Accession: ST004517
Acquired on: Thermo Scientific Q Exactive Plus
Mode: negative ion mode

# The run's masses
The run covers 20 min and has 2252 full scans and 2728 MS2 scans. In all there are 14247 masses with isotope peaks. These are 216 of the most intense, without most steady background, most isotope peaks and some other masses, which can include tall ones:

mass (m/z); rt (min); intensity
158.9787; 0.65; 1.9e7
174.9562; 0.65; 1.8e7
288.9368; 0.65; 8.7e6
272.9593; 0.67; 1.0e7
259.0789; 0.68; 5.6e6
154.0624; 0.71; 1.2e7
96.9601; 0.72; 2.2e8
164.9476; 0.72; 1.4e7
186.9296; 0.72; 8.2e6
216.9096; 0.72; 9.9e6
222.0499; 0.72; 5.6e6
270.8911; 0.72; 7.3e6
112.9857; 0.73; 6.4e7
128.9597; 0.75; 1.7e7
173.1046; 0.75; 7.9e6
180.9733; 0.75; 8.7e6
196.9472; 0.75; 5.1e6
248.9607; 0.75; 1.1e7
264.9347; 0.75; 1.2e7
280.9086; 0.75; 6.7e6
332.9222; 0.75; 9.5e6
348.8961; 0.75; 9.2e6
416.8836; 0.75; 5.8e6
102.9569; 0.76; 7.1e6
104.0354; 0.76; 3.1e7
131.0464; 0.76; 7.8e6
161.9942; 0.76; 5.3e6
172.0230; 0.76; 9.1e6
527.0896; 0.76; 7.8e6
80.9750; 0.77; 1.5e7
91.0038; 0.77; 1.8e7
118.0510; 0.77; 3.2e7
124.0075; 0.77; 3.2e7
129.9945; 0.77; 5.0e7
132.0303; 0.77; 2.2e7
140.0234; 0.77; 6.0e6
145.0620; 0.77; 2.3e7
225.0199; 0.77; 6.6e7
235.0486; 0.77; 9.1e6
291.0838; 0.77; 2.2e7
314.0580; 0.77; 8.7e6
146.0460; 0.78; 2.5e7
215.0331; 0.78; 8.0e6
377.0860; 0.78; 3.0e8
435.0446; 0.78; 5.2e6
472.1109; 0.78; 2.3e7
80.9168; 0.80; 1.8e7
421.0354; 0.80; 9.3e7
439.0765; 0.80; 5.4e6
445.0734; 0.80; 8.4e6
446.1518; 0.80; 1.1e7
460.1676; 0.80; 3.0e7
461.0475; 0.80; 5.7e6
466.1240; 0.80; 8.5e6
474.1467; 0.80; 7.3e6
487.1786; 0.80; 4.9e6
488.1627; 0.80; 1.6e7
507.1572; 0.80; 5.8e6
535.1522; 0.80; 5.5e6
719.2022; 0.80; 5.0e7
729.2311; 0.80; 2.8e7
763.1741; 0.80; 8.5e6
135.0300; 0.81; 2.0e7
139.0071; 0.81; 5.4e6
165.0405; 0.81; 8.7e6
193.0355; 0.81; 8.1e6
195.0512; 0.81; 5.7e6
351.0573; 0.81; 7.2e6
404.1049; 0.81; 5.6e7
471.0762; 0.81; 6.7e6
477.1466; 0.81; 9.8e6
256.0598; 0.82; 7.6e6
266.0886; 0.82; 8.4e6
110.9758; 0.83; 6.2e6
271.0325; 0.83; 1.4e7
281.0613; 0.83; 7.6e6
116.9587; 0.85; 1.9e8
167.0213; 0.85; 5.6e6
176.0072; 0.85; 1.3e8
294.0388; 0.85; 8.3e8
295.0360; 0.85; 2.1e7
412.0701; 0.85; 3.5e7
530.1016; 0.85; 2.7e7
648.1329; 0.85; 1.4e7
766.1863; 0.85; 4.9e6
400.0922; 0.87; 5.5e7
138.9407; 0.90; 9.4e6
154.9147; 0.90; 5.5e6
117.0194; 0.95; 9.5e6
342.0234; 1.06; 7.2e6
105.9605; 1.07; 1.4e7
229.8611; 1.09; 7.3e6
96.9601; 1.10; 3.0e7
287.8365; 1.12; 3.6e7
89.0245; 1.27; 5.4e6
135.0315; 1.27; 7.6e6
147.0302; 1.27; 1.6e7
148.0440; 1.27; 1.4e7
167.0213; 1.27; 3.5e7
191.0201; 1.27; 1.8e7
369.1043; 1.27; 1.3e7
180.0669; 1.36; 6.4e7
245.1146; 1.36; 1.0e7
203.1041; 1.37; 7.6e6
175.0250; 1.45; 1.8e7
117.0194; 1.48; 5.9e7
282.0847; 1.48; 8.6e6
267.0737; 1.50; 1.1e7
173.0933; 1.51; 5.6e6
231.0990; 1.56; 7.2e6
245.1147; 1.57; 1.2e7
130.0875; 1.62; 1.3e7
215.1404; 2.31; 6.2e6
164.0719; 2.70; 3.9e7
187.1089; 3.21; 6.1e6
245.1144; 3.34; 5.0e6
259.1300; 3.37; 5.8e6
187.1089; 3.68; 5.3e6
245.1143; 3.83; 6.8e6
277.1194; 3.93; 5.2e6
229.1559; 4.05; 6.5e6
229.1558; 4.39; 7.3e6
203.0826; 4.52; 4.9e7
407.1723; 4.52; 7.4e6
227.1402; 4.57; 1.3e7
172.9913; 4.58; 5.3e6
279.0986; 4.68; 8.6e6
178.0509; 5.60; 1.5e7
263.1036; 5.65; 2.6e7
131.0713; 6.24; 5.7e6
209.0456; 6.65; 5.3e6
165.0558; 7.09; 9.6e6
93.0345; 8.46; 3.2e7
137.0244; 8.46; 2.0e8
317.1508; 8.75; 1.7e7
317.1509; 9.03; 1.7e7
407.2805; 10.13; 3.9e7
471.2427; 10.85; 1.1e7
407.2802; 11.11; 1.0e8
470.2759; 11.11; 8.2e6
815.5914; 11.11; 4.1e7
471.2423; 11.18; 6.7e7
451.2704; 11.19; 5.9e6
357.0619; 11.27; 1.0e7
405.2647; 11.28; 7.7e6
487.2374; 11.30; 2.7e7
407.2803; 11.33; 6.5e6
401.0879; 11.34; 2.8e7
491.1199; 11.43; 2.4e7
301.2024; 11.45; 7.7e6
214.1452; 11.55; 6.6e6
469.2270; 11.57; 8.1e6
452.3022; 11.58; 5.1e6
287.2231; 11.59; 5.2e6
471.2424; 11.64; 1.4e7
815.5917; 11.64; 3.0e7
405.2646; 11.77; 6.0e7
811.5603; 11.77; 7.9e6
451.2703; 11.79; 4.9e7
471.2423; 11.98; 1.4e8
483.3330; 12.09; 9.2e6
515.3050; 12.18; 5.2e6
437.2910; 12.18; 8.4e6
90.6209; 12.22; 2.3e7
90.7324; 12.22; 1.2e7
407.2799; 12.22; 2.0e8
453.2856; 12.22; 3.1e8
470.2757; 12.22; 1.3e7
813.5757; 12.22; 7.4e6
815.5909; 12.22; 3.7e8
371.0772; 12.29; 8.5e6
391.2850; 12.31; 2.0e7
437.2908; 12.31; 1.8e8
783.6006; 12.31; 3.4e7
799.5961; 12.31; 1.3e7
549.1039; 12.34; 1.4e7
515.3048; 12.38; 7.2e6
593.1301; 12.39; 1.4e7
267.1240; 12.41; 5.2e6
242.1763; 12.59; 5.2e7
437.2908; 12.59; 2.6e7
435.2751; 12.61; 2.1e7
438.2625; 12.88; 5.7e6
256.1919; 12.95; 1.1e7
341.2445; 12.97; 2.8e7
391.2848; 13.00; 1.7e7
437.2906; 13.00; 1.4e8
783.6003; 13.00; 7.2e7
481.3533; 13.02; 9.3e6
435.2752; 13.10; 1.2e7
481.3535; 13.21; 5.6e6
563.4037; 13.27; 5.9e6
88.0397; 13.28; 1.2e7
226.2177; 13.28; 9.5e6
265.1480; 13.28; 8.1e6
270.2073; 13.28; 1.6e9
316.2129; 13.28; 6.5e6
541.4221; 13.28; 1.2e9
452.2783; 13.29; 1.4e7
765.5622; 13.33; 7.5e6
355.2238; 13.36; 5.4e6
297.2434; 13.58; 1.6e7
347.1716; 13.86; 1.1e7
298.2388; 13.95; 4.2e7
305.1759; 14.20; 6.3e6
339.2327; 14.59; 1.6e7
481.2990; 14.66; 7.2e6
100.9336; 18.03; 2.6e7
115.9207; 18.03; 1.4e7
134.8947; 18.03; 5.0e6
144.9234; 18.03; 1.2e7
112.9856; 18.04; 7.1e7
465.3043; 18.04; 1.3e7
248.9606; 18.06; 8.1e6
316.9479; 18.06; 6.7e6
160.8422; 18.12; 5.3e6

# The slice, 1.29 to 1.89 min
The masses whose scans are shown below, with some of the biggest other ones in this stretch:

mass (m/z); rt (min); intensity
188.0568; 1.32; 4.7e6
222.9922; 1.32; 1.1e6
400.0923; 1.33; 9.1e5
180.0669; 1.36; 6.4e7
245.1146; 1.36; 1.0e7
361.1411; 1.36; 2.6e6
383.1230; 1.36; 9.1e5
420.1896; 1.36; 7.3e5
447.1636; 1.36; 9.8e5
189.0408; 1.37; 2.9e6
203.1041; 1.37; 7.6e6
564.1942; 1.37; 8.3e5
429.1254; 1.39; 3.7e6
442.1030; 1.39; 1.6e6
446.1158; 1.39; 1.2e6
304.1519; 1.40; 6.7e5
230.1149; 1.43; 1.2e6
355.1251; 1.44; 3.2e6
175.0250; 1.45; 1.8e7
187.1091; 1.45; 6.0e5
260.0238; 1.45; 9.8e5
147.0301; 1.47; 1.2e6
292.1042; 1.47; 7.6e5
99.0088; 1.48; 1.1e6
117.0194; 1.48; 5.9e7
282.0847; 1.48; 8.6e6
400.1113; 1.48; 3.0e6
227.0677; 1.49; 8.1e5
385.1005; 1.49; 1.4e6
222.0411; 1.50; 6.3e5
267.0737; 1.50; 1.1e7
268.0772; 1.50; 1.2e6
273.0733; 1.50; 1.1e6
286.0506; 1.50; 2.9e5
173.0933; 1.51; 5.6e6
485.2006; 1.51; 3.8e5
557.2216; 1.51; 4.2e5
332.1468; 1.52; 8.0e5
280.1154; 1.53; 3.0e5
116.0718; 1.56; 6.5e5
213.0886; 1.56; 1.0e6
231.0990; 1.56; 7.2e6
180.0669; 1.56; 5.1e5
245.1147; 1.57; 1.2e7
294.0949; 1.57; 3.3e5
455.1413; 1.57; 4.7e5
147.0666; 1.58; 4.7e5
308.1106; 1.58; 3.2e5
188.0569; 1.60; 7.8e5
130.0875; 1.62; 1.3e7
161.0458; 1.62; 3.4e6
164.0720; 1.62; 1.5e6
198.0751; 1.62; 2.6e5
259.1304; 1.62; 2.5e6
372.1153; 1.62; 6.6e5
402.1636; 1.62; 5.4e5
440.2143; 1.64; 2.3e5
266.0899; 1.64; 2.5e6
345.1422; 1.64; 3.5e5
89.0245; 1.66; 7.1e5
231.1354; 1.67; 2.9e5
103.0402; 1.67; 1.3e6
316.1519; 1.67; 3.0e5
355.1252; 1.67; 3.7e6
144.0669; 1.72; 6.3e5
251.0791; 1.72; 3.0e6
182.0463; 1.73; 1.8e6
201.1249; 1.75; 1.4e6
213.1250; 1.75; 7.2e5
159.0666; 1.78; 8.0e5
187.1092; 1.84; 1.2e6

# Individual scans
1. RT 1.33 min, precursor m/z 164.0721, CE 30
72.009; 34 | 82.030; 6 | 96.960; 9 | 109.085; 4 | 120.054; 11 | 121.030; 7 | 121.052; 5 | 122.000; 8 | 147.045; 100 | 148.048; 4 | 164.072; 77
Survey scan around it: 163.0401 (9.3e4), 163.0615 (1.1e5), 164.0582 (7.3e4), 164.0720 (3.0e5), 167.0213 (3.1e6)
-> Phenylalanine, NC(Cc1ccccc1)C(=O)O or a close isomer (C9H11NO2, [M-H]-). Class: Carboxylic acids and derivatives.
Peak assignments:
  72.009 C2H2NO2- (C7H8 lost)
  82.030 C4H4NO- (C5H6O lost)
  121.030 C7H5O2- (C2H5N lost)
  147.045 C9H7O2- (NH3 lost)
  164.072 C9H10NO2- (precursor)
Possible structures for C9H11NO2 [M-H]- (probability):
  0.50 Phenylalanine, NC(Cc1ccccc1)C(=O)O
  0.50 not listed

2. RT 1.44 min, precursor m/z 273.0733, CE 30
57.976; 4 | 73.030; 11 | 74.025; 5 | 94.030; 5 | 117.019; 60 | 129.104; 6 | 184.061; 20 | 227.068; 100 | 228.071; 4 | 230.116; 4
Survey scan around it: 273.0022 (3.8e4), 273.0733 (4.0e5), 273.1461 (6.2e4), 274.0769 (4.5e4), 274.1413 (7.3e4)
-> Ion formula C10H13N2O7-; adduct and structure open.
Peak assignments:
  73.030 C3H5O2-
  74.025 C2H4NO2- (C8H9NO5 lost)
  94.030 C5H4NO- (C5H9NO6 lost)
  117.019 C4H5O4- (C6H8N2O3 lost)
  184.061 C8H10NO4- (C2H3NO3 lost)
  227.068 C9H11N2O5- (CH2O2 lost)

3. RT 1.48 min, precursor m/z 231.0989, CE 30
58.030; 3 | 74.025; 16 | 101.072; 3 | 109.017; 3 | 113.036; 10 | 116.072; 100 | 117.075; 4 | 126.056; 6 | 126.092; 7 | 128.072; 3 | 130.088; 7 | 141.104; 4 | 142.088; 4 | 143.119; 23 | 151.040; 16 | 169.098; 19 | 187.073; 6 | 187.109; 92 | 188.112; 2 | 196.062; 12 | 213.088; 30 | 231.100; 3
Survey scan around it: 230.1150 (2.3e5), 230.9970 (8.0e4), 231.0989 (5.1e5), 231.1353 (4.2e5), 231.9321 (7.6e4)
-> [M-H]- of C9H16N2O5; probably Aspartyl-Valine, CC(C)C(NC(=O)C(N)CC(=O)O)C(=O)O or a near isomer. The spectrum may be mixed.
Peak assignments:
  74.025 C2H4NO2- (C7H11NO3 lost)
  113.036 C4H5N2O2- (C5H10O3 lost)
  116.072 C5H10NO2- (C4H5NO3 lost)
  126.056 C6H8NO2- (C3H7NO3 lost)
  126.092 C7H12NO- (C2H3NO4 lost)
  130.088 C6H12NO2- (C3H3NO3 lost)
  143.119 C7H15N2O- (C2O4 lost)
  151.040 C8H7O3-
  169.098 C8H13N2O2- (CH2O3 lost)
  187.073 C7H11N2O4- (C2H4O lost)
  187.109 C8H15N2O3- (CO2 lost)
  196.062 C9H10NO4- (H2O + NH3 lost)
  213.088 C9H13N2O4- (H2O lost)
  231.100 C9H15N2O5- (precursor)
Possible structures for C9H16N2O5 [M-H]- (probability):
  0.46 Aspartyl-Valine, CC(C)C(NC(=O)C(N)CC(=O)O)C(=O)O
  0.54 not listed

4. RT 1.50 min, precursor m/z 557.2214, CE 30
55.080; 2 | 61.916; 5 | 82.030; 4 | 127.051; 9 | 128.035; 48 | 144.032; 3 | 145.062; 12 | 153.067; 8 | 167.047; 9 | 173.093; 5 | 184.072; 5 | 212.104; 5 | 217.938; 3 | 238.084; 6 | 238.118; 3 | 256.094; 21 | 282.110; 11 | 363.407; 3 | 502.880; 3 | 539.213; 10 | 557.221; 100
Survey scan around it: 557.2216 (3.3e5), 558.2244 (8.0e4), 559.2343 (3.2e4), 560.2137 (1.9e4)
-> Not annotated.

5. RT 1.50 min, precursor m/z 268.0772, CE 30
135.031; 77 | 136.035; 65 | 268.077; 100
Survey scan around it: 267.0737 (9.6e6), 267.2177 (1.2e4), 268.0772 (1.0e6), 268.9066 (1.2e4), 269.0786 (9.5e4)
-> [M-H]- of C10H12N4O5; a weak lead is Inosine, O=c1nc[nH]c2c1ncn2C1OC(CO)C(O)C1O or something close to it. What was isolated is the M+1 isotope of that ion.

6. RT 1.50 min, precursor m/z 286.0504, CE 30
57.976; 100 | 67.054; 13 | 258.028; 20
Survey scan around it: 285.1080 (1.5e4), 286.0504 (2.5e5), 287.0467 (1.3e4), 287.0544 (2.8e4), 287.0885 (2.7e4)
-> Ion formula probably C10H12N3O5S-.
Peak assignments:
  57.976 CNS-

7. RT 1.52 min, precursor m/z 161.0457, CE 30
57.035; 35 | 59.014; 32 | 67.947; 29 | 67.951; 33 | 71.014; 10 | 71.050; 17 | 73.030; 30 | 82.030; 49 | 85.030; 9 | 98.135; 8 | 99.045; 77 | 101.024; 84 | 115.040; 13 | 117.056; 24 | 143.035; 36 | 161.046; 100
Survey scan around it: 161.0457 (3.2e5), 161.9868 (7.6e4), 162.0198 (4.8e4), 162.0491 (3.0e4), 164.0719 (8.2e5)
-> Ion formula C6H9O5-; adduct and structure open.
Peak assignments:
  57.035 C3H5O- (C3H4O4 lost)
  59.014 C2H3O2- (C4H6O3 lost)
  71.014 C3H3O2- (C3H6O3 lost)
  71.050 C4H7O- (C2H2O4 lost)
  73.030 C3H5O2- (C3H4O3 lost)
  85.030 C4H5O2- (C2H4O3 lost)
  99.045 C5H7O2- (CH2O3 lost)
  101.024 C4H5O3- (C2H4O2 lost)
  115.040 C5H7O3- (CH2O2 lost)
  117.056 C5H9O3- (CO2 lost)
  143.035 C6H7O4- (H2O lost)
  161.046 C6H9O5- (precursor)

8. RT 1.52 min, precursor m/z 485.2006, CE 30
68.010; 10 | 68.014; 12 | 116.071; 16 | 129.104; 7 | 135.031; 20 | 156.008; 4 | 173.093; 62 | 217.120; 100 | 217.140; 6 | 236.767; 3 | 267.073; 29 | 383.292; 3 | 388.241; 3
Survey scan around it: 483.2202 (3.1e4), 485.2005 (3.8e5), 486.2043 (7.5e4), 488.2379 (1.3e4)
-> No confident match or formula.

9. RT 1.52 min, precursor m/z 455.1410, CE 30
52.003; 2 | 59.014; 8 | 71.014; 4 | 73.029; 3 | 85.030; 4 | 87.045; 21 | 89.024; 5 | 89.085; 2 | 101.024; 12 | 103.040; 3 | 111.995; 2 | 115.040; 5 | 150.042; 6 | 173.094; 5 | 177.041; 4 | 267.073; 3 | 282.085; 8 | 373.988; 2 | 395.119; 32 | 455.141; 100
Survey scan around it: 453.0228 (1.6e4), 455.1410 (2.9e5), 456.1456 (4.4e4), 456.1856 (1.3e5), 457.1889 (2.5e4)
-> Ion formula probably C17H27O14-.
Peak assignments:
  59.014 C2H3O2-
  71.014 C3H3O2-
  73.029 C3H5O2-
  85.030 C4H5O2-
  87.045 C4H7O2-
  89.024 C3H5O3-
  101.024 C4H5O3-
  103.040 C4H7O3-
  115.040 C5H7O3-
  177.041 C6H9O6-
  395.119 C15H23O12- (C2H4O2 lost)
  455.141 C17H27O14- (precursor)

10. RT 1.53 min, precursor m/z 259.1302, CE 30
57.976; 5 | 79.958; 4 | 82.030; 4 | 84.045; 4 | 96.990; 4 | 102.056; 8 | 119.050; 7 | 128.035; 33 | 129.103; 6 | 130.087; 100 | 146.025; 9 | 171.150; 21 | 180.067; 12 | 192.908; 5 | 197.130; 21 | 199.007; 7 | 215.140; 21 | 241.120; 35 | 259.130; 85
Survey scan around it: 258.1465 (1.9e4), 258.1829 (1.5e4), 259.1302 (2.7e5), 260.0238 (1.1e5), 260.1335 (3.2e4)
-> Ion formula C11H19N2O5-; adduct and structure open.
Peak assignments:
  102.056 C4H8NO2- (C7H11NO3 lost)
  119.050 C8H7O-
  128.035 C5H6NO3- (C6H13NO2 lost)
  129.103 C6H13N2O- (C5H6O4 lost)
  130.087 C6H12NO2- (C5H7NO3 lost)
  171.150 C9H19N2O- (C2O4 lost)
  180.067 C9H10NO3-
  197.130 C10H17N2O2- (CH2O3 lost)
  215.140 C10H19N2O3- (CO2 lost)
  241.120 C11H17N2O4- (H2O lost)
  259.130 C11H19N2O5- (precursor)

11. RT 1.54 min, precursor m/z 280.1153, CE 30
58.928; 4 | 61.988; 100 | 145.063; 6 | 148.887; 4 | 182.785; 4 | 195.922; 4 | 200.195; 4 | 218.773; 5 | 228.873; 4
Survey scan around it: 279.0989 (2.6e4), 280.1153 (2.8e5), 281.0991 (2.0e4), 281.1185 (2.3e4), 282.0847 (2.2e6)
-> Ion formula probably C9H18N3O7-. Class: Carboxylic acids and derivatives.
Peak assignments:
  145.063 C5H9N2O3- (C4H9NO4 lost)

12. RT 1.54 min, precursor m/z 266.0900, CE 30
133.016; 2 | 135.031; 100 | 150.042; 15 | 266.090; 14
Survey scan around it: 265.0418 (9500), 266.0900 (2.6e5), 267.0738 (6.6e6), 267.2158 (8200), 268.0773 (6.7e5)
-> Likely formula C10H13N5O4 ([M-H]-, ion C10H12N5O4-).
Peak assignments:
  135.031 C5H3N4O- (C5H9NO3 lost)
  150.042 C5H4N5O- (C5H8O3 lost)
  266.090 C10H12N5O4- (precursor)
Possible structures for C10H13N5O4 [M-H]- (probability):
  0.08 2'-Deoxyguanosine, N=c1nc(O)c2ncn(C3CC(O)C(CO)O3)c2[nH]1
  0.05 NC1C(O)C(CO)OC1n1cnc2c(=O)[nH]cnc21
  0.04 Nc1nc2c(ncn2CC2(CO)OC2CO)c(=O)[nH]1
  0.83 not listed

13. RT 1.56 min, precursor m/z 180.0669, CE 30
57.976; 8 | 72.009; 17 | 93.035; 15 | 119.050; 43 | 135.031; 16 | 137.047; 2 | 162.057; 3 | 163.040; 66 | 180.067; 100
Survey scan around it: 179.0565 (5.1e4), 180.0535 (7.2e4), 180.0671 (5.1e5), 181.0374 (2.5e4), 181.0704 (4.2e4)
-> Tentatively Tyrosine, NC(Cc1ccc(O)cc1)C(=O)O (C9H11NO3, [M-H]-).
Peak assignments:
  72.009 C2H2NO2- (C7H8O lost)
  93.035 C6H5O- (C3H5NO2 lost)
  119.050 C8H7O- (CH3NO2 lost)
  163.040 C9H7O3- (NH3 lost)
  180.067 C9H10NO3- (precursor)
Possible structures for C9H11NO3 [M-H]- (probability):
  0.61 Tyrosine, NC(Cc1ccc(O)cc1)C(=O)O
  0.19 2-amino-3-(5-oxocyclohexa-1,3-dien-1-yl)propanoic acid, NC(CC1=CC=CC(=O)C1)C(=O)O
  0.03 o-Tyrosine, NC(Cc1ccccc1O)C(=O)O
  0.17 not listed

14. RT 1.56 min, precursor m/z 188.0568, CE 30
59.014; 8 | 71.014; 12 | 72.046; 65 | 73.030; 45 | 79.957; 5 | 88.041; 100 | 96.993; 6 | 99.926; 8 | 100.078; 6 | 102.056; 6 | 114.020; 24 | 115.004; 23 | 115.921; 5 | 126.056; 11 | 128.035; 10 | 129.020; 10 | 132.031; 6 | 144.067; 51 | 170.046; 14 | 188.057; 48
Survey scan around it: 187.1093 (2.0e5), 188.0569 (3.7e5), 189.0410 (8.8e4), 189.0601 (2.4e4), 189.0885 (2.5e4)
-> Ion formula C7H10NO5-; adduct and structure open. Class: Carboxylic acids and derivatives.
Peak assignments:
  59.014 C2H3O2- (C5H7NO3 lost)
  71.014 C3H3O2- (C4H7NO3 lost)
  72.046 C3H6NO- (C4H4O4 lost)
  73.030 C3H5O2- (C4H5NO3 lost)
  88.041 C3H6NO2- (C4H4O3 lost)
  96.993 C4HO3- (C3H9NO2 lost)
  102.056 C4H8NO2- (C3H2O3 lost)
  114.020 C4H4NO3- (C3H6O2 lost)
  115.004 C4H3O4- (C3H7NO lost)
  126.056 C6H8NO2- (CH2O3 lost)
  128.035 C5H6NO3- (C2H4O2 lost)
  129.020 C5H5O4- (C2H5NO lost)
  132.031 C4H6NO4- (C3H4O lost)
  144.067 C6H10NO3- (CO2 lost)
  170.046 C7H8NO4- (H2O lost)
  188.057 C7H10NO5- (precursor)

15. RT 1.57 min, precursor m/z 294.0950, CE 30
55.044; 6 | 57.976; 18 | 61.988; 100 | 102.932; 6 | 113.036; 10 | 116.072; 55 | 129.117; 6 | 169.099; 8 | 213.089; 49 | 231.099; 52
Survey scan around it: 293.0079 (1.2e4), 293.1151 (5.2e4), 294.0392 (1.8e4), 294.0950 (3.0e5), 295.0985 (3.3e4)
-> Elutes with scan 3, and the two masses fit one molecule, C9H16N2O5, as [M-H]- there and [M+NO3]- here. From this scan alone: Ranked ion formulas (unconfirmed): C9H16N3O8-, score 0.60. If C9H16N3O8-: assigned ions: 169.099 C8H13N2O2-, 116.072 C5H10NO2-, 113.036 C4H5N2O2-.

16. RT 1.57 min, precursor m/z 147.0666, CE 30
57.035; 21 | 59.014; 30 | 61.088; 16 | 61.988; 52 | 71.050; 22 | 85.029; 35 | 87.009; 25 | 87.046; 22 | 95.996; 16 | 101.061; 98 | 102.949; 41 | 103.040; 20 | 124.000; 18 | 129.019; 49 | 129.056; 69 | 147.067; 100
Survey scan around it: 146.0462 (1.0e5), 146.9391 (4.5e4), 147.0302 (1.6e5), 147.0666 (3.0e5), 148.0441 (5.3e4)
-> Ion formula C6H11O4-; adduct and structure open.
Peak assignments:
  57.035 C3H5O- (C3H6O3 lost)
  59.014 C2H3O2- (C4H8O2 lost)
  71.050 C4H7O- (C2H4O3 lost)
  85.029 C4H5O2- (C2H6O2 lost)
  87.009 C3H3O3- (C3H8O lost)
  87.046 C4H7O2- (C2H4O2 lost)
  101.061 C5H9O2- (CH2O2 lost)
  103.040 C4H7O3- (C2H4O lost)
  129.056 C6H9O3- (H2O lost)
  147.067 C6H11O4- (precursor)

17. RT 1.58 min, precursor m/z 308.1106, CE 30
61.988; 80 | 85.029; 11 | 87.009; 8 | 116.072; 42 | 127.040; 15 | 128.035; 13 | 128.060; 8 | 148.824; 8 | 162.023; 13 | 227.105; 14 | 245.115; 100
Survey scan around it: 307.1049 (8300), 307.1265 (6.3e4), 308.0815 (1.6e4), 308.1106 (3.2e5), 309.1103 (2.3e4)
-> Ion formula probably C10H18N3O8-. Class: Carboxylic acids and derivatives.
Peak assignments:
  85.029 C4H5O2-
  87.009 C3H3O3-
  116.072 C5H10NO2- (C5H8N2O6 lost)
  127.040 C6H7O3- (C4H11N3O5 lost)
  128.035 C5H6NO3- (C5H12N2O5 lost)

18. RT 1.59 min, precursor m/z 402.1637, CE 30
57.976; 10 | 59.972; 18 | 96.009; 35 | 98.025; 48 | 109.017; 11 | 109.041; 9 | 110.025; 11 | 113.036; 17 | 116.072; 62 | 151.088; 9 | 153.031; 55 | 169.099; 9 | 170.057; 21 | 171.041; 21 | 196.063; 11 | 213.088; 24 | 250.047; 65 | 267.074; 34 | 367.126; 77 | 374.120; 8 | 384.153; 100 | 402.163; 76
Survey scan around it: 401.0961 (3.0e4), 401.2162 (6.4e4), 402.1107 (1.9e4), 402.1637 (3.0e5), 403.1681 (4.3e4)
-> Ion formula probably C15H24N5O8-.
Peak assignments:
  96.009 C4H2NO2-
  98.025 C4H4NO2-
  109.017 C5H3NO2-•
  109.041 C5H5N2O-
  110.025 C5H4NO2-
  113.036 C4H5N2O2-
  116.072 C5H10NO2-
  151.088 C8H11N2O-
  153.031 C6H5N2O3-
  169.099 C8H13N2O2-
  170.057 C6H8N3O3-
  171.041 C6H7N2O4-
  196.063 C10H6N5-
  213.088 C9H13N2O4- (C6H11N3O4 lost)
  250.047 C12H10O6-•
  267.074 C10H11N4O5- (C5H13NO3 lost)
  367.126 C15H19N4O7- (H2O + NH3 lost)
  384.153 C15H22N5O7- (H2O lost)
  402.163 C15H24N5O8- (precursor)

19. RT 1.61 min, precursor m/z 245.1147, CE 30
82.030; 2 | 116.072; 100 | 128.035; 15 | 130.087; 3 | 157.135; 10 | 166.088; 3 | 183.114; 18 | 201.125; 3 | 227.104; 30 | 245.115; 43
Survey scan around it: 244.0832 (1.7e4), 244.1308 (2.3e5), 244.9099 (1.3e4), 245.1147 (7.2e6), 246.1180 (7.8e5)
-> Formula C10H18N2O5, ion [M-H]-. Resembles Val-Glu (CC(C)C(N)C(=O)NC(CCC(=O)O)C(=O)O) but not peak for peak; possibly an isomer.
Peak assignments:
  116.072 C5H10NO2- (C5H7NO3 lost)
  128.035 C5H6NO3- (C5H11NO2 lost)
  157.135 C8H17N2O- (C2O4 lost)
  183.114 C9H15N2O2- (CH2O3 lost)
  201.125 C9H17N2O3- (CO2 lost)
  227.104 C10H15N2O4- (H2O lost)
  245.115 C10H17N2O5- (precursor)

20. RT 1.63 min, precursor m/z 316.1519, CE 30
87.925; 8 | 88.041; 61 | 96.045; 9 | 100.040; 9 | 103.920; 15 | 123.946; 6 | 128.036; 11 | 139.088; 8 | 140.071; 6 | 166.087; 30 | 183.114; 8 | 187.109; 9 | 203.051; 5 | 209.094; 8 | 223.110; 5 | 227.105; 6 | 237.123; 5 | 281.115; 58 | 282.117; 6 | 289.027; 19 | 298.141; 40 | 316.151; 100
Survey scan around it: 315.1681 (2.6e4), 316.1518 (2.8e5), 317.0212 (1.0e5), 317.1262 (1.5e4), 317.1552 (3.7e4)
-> Likely formula C13H23N3O6 ([M-H]-, ion C13H22N3O6-).
Peak assignments:
  88.041 C3H6NO2-
  96.045 C5H6NO-
  100.040 C4H6NO2-
  128.036 C5H6NO3- (C8H16N2O3 lost)
  139.088 C7H11N2O- (C6H11NO5 lost)
  140.071 C7H10NO2- (C6H12N2O4 lost)
  166.087 C9H12NO2- (C4H10N2O4 lost)
  183.114 C9H15N2O2- (C4H7NO4 lost)
  187.109 C8H15N2O3- (C5H7NO3 lost)
  209.094 C10H13N2O3- (C3H9NO3 lost)
  223.110 C11H15N2O3- (C2H7NO3 lost)
  281.115 C13H17N2O5- (H2O + NH3 lost)
  298.141 C13H20N3O5- (H2O lost)
  316.151 C13H22N3O6- (precursor)
Possible structures for C13H23N3O6 [M-H]- (probability):
  0.08 Asp-Ile-Ala, CCC(C)C(NC(=O)C(N)CC(=O)O)C(=O)NC(C)C(=O)O
  0.05 Asp-Leu-Ala, CC(C)CC(NC(=O)C(N)CC(=O)O)C(=O)NC(C)C(=O)O
  0.87 not listed

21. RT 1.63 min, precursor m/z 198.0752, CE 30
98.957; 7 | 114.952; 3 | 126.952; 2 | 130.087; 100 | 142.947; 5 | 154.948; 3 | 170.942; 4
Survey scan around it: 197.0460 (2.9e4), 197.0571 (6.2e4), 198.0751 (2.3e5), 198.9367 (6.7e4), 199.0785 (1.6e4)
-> Ion formula C7H13NNaO4-; adduct and structure open. This ion alone may not settle the call.
Peak assignments:
  130.087 C6H12NO2- (CHNaO2 lost)

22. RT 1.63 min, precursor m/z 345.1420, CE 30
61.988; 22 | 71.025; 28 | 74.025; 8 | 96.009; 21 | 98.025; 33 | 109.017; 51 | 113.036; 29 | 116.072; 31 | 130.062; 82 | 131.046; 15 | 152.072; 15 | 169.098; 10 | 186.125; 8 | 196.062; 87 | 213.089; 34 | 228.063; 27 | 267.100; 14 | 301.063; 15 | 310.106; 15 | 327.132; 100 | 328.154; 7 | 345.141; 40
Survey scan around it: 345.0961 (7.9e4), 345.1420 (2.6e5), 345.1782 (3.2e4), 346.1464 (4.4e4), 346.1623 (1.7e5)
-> Ion formula C13H21N4O7-; adduct and structure open.
Peak assignments:
  71.025 C2H3N2O-
  74.025 C2H4NO2-
  96.009 C4H2NO2-
  98.025 C4H4NO2-
  109.017 C5H3NO2-•
  113.036 C4H5N2O2-
  116.072 C5H10NO2-
  130.062 C4H8N3O2-
  131.046 C4H7N2O3-
  152.072 C8H10NO2- (C5H11N3O5 lost)
  169.098 C8H13N2O2- (C5H8N2O5 lost)
  186.125 C8H16N3O2- (C5H5NO5 lost)
  196.062 C9H10NO4- (C4H11N3O3 lost)
  228.063 C8H10N3O5- (C5H11NO2 lost)
  327.132 C13H19N4O6- (H2O lost)
  345.141 C13H21N4O7- (precursor)

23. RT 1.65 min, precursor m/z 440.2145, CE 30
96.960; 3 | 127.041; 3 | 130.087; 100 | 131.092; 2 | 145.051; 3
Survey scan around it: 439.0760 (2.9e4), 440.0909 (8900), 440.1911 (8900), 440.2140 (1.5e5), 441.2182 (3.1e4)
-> Precursor ion composition C18H34NO11-; no structure assigned.
Peak assignments:
  130.087 C6H12NO2-

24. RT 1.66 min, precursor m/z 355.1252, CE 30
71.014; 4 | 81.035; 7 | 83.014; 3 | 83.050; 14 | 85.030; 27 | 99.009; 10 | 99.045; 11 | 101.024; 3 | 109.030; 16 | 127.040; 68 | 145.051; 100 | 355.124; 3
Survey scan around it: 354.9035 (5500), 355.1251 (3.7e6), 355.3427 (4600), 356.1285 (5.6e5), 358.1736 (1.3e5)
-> Ion formula probably C13H23O11-.
Peak assignments:
  71.014 C3H3O2-
  81.035 C5H5O-
  83.050 C5H7O-
  85.030 C4H5O2-
  99.009 C4H3O3-
  99.045 C5H7O2-
  109.030 C6H5O2-
  127.040 C6H7O3-
  145.051 C6H9O4-
  355.124 C13H23O11- (precursor)

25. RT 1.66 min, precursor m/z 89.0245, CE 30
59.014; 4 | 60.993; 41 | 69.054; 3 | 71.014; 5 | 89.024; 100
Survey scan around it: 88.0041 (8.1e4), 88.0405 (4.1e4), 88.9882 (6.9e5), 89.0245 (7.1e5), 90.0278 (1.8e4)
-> Likely formula C3H6O3 ([M-H]-, ion C3H5O3-).
Peak assignments:
  59.014 C2H3O2- (CH2O lost)
  60.993 CHO3- (C2H4 lost)
  71.014 C3H3O2- (H2O lost)
  89.024 C3H5O3- (precursor)
Possible structures for C3H6O3 [M-H]- (probability):
  0.18 Lactic acid, CC(O)C(=O)O
  0.14 Dihydroxyacetone, O=C(CO)CO
  0.09 oxetane-2,2-diol, OC1(O)CCO1
  0.07 3-hydroxypropionic acid, O=C(O)CCO
  0.06 prop-2-ene-1,1,1-triol, C=CC(O)(O)O
  0.46 not listed

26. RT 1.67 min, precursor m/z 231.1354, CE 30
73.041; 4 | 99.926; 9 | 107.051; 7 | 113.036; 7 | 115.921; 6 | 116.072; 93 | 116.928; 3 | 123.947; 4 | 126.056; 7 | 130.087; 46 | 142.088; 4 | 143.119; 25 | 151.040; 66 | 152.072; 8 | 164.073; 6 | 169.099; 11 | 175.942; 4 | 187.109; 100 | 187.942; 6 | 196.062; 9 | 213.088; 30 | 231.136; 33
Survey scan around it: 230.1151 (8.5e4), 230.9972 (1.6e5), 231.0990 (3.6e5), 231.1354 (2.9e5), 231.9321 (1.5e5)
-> Likely formula C10H20N2O4 ([M-H]-, ion C10H19N2O4-).
Peak assignments:
  73.041 C2H5N2O- (C8H14O3 lost)
  107.051 C7H7O-
  113.036 C4H5N2O2- (C6H14O2 lost)
  116.072 C5H10NO2- (C5H9NO2 lost)
  126.056 C6H8NO2- (C4H11NO2 lost)
  130.087 C6H12NO2- (C4H7NO2 lost)
  143.119 C7H15N2O- (C3H4O3 lost)
  152.072 C8H10NO2-
  164.073 C9H10NO2-
  169.099 C8H13N2O2- (C2H6O2 lost)
  187.109 C8H15N2O3- (C2H4O lost)
  231.136 C10H19N2O4- (precursor)

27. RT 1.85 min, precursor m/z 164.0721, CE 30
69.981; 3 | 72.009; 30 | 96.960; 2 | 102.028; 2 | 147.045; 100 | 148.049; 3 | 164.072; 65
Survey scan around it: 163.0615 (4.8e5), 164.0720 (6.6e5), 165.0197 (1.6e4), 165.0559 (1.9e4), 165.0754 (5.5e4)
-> Tentatively Phenylalanine, NC(Cc1ccccc1)C(=O)O (C9H11NO2, [M-H]-). Class: Carboxylic acids and derivatives.
Peak assignments:
  72.009 C2H2NO2- (C7H8 lost)
  147.045 C9H7O2- (NH3 lost)
  164.072 C9H10NO2- (precursor)
Possible structures for C9H11NO2 [M-H]- (probability):
  0.52 Phenylalanine, NC(Cc1ccccc1)C(=O)O
  0.48 not listed

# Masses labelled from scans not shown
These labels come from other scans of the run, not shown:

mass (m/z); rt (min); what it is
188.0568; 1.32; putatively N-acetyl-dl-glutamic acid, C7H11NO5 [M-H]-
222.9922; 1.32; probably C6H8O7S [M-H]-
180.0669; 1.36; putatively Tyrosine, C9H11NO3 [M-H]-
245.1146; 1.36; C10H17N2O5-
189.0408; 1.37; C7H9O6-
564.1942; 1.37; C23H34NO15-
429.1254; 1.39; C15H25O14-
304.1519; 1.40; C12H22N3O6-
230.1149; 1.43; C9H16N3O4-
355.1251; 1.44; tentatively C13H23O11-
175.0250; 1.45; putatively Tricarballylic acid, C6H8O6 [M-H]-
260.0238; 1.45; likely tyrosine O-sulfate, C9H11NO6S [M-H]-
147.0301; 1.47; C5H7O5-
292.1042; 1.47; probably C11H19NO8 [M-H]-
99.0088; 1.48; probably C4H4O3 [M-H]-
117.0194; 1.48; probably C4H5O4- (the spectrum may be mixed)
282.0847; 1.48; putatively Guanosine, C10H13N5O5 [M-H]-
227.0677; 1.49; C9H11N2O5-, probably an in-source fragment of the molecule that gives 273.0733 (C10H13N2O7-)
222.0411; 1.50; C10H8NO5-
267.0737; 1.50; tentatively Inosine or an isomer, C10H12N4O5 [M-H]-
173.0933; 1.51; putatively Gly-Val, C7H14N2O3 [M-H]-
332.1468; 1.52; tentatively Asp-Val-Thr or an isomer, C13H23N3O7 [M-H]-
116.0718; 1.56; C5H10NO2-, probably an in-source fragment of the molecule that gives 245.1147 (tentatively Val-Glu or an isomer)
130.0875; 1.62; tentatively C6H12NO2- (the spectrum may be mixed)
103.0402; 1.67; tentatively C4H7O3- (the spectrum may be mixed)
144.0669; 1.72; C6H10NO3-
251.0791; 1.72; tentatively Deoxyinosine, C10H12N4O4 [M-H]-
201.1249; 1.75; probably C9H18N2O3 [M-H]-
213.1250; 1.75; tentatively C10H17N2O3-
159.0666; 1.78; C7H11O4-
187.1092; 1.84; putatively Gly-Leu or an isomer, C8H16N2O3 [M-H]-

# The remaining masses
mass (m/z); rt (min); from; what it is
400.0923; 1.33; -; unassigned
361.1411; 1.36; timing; probably [2M-H]- of the molecule that gives 180.0669 (putatively Tyrosine)
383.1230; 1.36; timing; probably [2M+Na-2H]- of the molecule that gives 180.0669 (putatively Tyrosine)
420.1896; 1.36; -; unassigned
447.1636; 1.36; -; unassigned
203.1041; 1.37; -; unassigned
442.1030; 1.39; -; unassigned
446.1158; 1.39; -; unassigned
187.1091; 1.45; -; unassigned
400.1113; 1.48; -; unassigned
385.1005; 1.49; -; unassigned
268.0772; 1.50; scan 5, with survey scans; probably an isotope peak of 267.0737
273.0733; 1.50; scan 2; C10H13N2O7-
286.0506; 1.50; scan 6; tentatively C10H12N3O5S-
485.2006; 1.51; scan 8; unassigned
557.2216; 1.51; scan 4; unassigned
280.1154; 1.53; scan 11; tentatively C9H18N3O7-
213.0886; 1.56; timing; probably [M-H-H2O]- of the molecule that gives 231.0990 (likely Aspartyl-Valine or an isomer)
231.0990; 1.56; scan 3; likely Aspartyl-Valine or an isomer, C9H16N2O5 [M-H]- (the spectrum may be mixed)
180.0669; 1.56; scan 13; tentatively Tyrosine, C9H11NO3 [M-H]-
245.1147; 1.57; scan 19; tentatively Val-Glu or an isomer, C10H18N2O5 [M-H]-
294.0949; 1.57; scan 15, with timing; probably [M+NO3]- of the molecule that gives 231.0990 (likely Aspartyl-Valine or an isomer)
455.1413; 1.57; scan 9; tentatively C17H27O14-
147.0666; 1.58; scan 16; C6H11O4-
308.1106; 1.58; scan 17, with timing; probably [M+NO3]- of the molecule that gives 245.1147 (tentatively Val-Glu or an isomer)
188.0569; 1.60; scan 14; C7H10NO5-
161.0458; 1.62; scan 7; C6H9O5-
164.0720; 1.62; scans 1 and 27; Phenylalanine or an isomer, C9H11NO2 [M-H]-
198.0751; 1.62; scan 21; probably C7H13NNaO4-
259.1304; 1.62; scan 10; C11H19N2O5-
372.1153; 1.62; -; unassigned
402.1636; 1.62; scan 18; tentatively C15H24N5O8-
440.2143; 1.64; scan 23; C18H34NO11-
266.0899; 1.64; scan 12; probably C10H13N5O4 [M-H]-
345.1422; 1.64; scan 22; C13H21N4O7-
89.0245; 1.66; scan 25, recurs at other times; probably C3H6O3 [M-H]- (perhaps background, or a peak's tail)
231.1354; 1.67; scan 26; probably C10H20N2O4 [M-H]-
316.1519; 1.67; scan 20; probably C13H23N3O6 [M-H]-
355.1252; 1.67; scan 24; tentatively C13H23O11-
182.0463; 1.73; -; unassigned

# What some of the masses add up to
- At 1.36 min, 3 masses probably come from one molecule, putatively Tyrosine (C9H11NO3): 180.0669 [M-H]-, 361.1411 [2M-H]- and 383.1230 [2M+Na-2H]-.
- At 1.56 min, 3 masses probably come from one molecule, likely Aspartyl-Valine or an isomer (C9H16N2O5): 231.0990 [M-H]-, 294.0949 [M+NO3]- and 213.0886 [M-H-H2O]-.
- At 1.57 min, 3 masses probably come from one molecule, tentatively Val-Glu or an isomer (C10H18N2O5): 245.1147 [M-H]-, 308.1106 [M+NO3]- and 116.0718 fragment.